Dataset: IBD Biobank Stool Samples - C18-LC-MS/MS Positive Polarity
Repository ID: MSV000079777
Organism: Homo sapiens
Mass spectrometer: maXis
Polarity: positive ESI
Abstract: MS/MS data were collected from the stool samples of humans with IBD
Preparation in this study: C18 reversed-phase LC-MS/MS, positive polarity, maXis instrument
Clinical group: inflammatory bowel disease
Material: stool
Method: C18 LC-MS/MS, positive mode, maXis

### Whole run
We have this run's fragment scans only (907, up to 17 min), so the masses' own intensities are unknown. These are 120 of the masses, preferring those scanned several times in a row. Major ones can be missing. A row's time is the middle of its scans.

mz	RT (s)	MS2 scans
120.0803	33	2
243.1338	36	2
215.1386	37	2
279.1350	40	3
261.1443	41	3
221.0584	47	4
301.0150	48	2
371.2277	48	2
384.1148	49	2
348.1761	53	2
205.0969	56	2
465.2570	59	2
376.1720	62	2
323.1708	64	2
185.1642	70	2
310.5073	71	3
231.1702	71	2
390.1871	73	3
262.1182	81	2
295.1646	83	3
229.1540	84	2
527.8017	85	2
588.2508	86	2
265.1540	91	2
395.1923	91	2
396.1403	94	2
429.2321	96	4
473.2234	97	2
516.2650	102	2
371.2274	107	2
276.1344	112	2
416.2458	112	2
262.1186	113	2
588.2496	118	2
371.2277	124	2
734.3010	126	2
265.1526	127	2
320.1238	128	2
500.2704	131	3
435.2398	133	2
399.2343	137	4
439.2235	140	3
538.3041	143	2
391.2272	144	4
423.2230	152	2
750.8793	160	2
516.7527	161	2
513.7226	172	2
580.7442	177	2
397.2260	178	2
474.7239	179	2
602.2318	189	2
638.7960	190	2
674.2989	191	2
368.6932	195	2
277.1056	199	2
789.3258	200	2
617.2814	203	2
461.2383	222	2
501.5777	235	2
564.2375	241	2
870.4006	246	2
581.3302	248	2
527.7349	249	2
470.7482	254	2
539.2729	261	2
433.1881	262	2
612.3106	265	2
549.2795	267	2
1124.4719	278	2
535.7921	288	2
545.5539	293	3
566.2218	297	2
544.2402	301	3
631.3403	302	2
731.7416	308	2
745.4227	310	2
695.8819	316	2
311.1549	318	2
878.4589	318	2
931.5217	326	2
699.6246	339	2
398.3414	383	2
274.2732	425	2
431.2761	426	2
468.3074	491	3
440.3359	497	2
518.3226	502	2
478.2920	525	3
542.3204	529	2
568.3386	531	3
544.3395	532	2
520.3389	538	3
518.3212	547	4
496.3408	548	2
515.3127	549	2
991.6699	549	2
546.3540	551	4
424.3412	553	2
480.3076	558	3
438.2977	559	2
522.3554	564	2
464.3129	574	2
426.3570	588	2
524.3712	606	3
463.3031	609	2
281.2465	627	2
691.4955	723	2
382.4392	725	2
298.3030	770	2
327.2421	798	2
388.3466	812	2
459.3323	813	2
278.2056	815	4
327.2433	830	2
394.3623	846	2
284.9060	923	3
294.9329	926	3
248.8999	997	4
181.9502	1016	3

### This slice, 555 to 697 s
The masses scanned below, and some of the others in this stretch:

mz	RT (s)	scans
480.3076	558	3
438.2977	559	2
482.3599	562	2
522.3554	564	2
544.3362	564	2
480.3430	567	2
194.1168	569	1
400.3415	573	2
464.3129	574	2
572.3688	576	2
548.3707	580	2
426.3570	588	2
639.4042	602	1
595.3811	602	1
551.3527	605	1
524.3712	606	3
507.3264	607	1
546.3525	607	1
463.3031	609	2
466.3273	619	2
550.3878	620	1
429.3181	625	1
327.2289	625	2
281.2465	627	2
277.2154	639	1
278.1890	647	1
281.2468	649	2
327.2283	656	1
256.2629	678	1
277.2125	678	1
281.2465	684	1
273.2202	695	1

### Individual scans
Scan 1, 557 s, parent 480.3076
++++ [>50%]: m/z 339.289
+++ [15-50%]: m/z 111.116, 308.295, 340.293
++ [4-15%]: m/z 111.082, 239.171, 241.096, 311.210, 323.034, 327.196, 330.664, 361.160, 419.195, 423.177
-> LPE 18:1, C23H46NO7P, [M+H]+; lysophosphatidylethanolamine by its class-specific fragments.

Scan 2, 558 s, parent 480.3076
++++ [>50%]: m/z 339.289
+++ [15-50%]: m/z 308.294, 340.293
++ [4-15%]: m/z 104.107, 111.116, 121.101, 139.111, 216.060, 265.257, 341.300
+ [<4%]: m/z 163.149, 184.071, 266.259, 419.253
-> LPE 18:1, C23H46NO7P, [M+H]+; lysophosphatidylethanolamine by its class-specific fragments. The chain is known only by its carbons and double bonds.

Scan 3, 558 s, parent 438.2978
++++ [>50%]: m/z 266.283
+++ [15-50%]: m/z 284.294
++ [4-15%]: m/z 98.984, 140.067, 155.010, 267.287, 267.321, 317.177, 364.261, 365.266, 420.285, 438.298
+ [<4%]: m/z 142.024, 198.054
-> Tentative: LPE O-16:1 (C21H44NO6P, [M+H]+). Class: ether lysophosphatidylethanolamine.

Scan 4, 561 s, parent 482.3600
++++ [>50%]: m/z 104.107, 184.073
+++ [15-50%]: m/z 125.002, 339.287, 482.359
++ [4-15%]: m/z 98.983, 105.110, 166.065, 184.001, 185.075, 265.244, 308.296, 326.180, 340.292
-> Likely the lipid LPC O-16:0 (C24H52NO6P, [M+H]+).

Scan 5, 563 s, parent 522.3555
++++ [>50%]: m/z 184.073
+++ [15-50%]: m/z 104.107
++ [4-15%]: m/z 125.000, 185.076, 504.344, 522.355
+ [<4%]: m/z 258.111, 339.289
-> [M+H]+ of LPC 18:1, C26H52NO7P (rule-based lipid annotation).

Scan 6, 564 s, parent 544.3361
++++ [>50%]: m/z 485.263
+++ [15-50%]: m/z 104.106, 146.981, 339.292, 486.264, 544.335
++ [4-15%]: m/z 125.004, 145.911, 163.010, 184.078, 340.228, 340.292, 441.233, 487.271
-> Appears at about the same time as scan 5, and together they fit one molecule, C26H52NO7P, as [M+H]+ there and [M+Na]+ here. That would make the ion C26H52NNaO7P+.

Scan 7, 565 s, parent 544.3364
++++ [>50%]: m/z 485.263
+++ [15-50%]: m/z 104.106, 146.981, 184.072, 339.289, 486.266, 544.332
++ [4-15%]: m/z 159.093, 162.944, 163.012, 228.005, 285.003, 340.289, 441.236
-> Appears at about the same time as scan 5, and together they fit one molecule, C26H52NO7P, as [M+H]+ there and [M+Na]+ here. That would make the ion C26H52NNaO7P+.

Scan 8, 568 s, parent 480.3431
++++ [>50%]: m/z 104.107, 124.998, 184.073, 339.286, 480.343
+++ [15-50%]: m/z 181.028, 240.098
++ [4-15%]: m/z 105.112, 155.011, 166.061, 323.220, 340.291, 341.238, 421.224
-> C24H51NO6P+; most likely C24H50NO6P as [M+H]+. No structure assigned. Class: Glycerophospholipids.

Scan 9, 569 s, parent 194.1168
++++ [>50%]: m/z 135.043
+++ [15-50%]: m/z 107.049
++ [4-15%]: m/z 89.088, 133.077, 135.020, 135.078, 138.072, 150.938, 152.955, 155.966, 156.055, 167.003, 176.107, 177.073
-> The ion is C11H16NO2+.

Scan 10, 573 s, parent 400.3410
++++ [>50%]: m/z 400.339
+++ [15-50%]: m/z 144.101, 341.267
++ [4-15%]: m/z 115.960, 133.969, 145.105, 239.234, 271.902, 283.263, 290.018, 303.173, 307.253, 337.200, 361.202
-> Precursor loses C3H9N to 341.267. The ion is C23H46NO4+.

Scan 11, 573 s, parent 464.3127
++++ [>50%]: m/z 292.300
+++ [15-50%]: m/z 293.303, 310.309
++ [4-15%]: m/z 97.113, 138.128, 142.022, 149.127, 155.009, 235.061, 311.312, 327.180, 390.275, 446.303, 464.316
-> C23H47NO6P+; most likely C23H46NO6P as [M+H]+. No structure assigned. Class: Glycerophospholipids.
Ranked candidates for C23H46NO6P [M+H]+: CCCCCC=CCC=CCCCCCCCCNCCOP(=O)(O)OCC(O)CO (in silico), p=0.14; something else, p=0.86

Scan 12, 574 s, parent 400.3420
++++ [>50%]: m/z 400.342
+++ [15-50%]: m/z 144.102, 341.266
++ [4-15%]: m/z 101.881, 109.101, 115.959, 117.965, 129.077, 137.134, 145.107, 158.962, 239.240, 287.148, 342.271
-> Precursor loses C3H9N to 341.266. The ion is C23H46NO4+.

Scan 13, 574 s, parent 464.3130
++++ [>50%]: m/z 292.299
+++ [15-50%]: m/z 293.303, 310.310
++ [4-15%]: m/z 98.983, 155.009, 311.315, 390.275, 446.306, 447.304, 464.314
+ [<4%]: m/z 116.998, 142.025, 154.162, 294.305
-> C23H47NO6P+; most likely C23H46NO6P as [M+H]+. No structure assigned. Class: Glycerophospholipids.
Ranked candidates for C23H46NO6P [M+H]+: CCCCCC=CCC=CCCCCCCCCNCCOP(=O)(O)OCC(O)CO (in silico), p=0.14; something else, p=0.86

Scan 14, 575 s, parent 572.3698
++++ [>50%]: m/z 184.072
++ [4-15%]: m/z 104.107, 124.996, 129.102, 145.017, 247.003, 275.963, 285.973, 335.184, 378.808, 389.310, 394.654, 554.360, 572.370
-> Fragments are those of a lysophosphatidylcholine. Mass fits LPC 22:4, C30H54NO7P, as [M+H]+.

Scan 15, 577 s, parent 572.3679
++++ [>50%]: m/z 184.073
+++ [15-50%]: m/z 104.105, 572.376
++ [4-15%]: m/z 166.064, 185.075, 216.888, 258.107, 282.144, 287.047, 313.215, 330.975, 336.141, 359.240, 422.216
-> Tentative composition C30H55NO7P+.

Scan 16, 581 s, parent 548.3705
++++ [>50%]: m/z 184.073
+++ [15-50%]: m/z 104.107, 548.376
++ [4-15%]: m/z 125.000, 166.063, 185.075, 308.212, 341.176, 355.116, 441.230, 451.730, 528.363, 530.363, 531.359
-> LPC 20:2, C28H54NO7P, [M+H]+; lysophosphatidylcholine by its class-specific fragments.

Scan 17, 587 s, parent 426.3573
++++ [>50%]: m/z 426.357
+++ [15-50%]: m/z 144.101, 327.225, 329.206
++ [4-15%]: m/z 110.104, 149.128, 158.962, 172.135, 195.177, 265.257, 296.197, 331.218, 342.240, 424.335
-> Tentative composition C25H48NO4+. A better scan would help confirm this. Some main peaks are unassigned, so the spectrum may be mixed.

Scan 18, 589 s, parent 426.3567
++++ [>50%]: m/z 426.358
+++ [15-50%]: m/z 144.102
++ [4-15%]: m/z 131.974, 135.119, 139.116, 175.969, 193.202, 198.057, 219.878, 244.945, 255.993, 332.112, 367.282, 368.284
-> Precursor loses C3H9N to 367.282. Tentative composition C25H48NO4+.

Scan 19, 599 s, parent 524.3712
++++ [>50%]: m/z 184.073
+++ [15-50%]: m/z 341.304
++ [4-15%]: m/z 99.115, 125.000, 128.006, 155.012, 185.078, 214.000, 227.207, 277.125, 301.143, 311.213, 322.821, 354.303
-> lysophosphatidylcholine; LPC 18:0; C26H54NO7P; [M+H]+.

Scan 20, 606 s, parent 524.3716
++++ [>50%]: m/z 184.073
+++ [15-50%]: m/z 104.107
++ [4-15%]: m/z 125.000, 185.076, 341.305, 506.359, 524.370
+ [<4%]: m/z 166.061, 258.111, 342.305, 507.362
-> Lipid: LPC 18:0 (C26H54NO7P, [M+H]+).

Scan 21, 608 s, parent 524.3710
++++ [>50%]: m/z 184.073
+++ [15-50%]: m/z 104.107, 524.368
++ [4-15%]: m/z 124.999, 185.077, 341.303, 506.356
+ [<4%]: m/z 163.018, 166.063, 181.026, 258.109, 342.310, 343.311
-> lysophosphatidylcholine; LPC 18:0; C26H54NO7P; [M+H]+. Branching and the place of the chain on the backbone are not determined.

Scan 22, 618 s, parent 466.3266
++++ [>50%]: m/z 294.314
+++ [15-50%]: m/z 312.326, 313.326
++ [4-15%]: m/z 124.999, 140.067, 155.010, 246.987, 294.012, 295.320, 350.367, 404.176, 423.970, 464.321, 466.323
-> Tentative composition C23H49NO6P+. Class: Glycerophospholipids.

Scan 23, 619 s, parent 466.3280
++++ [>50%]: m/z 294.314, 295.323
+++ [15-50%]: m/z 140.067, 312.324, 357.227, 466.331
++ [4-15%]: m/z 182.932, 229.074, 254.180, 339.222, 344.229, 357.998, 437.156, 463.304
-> Tentative composition C23H49NO6P+.

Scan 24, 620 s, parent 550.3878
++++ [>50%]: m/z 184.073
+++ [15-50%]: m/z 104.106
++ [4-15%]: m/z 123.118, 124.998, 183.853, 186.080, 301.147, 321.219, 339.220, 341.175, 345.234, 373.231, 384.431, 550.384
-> Level 3: LPC 20:1 | C28H56NO7P | [M+H]+. The chain is known only by its carbons and double bonds.

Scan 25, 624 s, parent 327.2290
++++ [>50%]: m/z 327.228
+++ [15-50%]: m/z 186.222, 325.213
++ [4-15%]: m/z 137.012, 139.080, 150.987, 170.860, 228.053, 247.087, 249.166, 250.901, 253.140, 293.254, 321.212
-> No confident formula. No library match.

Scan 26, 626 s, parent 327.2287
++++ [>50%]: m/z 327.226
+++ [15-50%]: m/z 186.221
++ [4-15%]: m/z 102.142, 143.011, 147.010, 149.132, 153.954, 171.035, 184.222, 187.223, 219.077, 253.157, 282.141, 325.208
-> By mass alone: 149.132 C11H17+. No confident formula. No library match.

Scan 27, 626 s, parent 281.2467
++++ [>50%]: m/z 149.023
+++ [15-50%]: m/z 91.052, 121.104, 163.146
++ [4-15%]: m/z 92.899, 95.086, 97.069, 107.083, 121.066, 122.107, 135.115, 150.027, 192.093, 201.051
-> Tentative composition C18H33O2+. Some main peaks are unassigned, so the spectrum may be mixed.

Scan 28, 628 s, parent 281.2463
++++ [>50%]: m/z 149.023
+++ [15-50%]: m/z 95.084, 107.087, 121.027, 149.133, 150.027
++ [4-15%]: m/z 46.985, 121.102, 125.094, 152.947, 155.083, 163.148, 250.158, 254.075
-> Tentative composition C18H33O2+. Some main peaks are unassigned, so the spectrum may be mixed.

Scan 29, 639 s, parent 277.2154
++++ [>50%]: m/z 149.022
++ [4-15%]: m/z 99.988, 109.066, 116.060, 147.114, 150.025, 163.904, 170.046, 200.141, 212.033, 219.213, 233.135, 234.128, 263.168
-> Tentative composition C18H29O2+. Some main peaks are unassigned, so the spectrum may be mixed.

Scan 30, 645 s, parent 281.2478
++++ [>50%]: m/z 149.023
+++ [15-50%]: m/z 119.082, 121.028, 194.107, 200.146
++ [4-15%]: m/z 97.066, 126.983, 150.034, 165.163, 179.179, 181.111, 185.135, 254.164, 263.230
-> Tentative composition C18H33O2+. Some main peaks are unassigned, so the spectrum may be mixed.

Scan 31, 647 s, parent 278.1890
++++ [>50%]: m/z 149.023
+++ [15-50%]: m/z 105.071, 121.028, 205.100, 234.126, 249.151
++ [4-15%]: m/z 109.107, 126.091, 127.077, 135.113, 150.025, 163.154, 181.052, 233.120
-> No confident formula. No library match.

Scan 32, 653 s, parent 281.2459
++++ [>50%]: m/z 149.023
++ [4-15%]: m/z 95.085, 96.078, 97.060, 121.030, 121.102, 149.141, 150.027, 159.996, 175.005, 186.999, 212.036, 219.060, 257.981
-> Tentative composition C18H33O2+. A better scan would help confirm this. Some main peaks are unassigned, so the spectrum may be mixed.

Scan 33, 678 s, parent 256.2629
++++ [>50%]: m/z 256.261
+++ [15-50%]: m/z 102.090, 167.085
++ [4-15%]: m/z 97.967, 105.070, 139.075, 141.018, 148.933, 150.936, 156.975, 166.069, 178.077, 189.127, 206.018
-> Tentative composition C16H34NO+.

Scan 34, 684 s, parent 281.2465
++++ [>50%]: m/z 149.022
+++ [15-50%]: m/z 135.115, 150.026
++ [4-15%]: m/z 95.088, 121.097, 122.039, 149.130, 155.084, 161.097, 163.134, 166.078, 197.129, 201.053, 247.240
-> No confident formula. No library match.

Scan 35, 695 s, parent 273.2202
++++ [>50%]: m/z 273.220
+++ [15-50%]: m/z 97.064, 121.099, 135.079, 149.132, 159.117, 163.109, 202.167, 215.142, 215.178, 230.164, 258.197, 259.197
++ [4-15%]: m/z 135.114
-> By mass alone: 159.117 C12H15+, 149.132 C11H17+. No confident formula. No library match.

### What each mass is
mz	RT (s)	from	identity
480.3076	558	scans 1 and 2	LPE 18:1, C23H46NO7P [M+H]+
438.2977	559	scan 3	tentatively LPE O-16:1 or an isomer, C21H44NO6P [M+H]+
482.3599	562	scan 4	likely LPC O-16:0, C24H52NO6P [M+H]+
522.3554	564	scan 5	LPC 18:1, C26H52NO7P [M+H]+
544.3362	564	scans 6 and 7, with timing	probably [M+Na]+ of the molecule that gives 522.3554 (LPC 18:1)
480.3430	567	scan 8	probably C24H50NO6P [M+H]+
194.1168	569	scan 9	C11H16NO2+
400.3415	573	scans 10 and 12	probably C23H46NO4+
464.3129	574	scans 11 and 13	probably C23H46NO6P [M+H]+
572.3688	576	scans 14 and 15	LPC 22:4, C30H54NO7P [M+H]+
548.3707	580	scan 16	LPC 20:2, C28H54NO7P [M+H]+
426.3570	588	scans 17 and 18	tentatively C25H48NO4+ (the spectrum may be mixed)
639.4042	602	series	likely a PEG-type polymer or detergent, in a series with steps of C2H4O
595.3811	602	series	likely a PEG-type polymer or detergent, in a series with steps of C2H4O
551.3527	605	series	likely a PEG-type polymer or detergent, in a series with steps of C2H4O
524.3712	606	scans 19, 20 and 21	LPC 18:0, C26H54NO7P [M+H]+
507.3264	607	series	likely a PEG-type polymer or detergent, in a series with steps of C2H4O
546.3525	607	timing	probably [M+Na]+ of the molecule that gives 524.3712 (LPC 18:0)
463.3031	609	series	likely a PEG-type polymer or detergent, in a series with steps of C2H4O
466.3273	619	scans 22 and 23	tentatively C23H49NO6P+
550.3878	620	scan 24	LPC 20:1, C28H56NO7P [M+H]+
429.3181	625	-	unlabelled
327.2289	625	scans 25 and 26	unlabelled
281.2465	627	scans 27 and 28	tentatively C18H33O2+ (the spectrum may be mixed)
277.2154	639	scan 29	tentatively C18H29O2+ (the spectrum may be mixed)
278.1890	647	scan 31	unlabelled
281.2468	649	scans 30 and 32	tentatively C18H33O2+ (the spectrum may be mixed)
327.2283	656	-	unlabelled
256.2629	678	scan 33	tentatively C16H34NO+
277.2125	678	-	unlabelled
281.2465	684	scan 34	unlabelled
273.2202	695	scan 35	unlabelled

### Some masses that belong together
- At 564 s, 2 masses probably come from one molecule, LPC 18:1 (C26H52NO7P): 522.3554 [M+H]+ and 544.3362 [M+Na]+.
- At 606 s, 2 masses probably come from one molecule, LPC 18:0 (C26H54NO7P): 524.3712 [M+H]+ and 546.3525 [M+Na]+.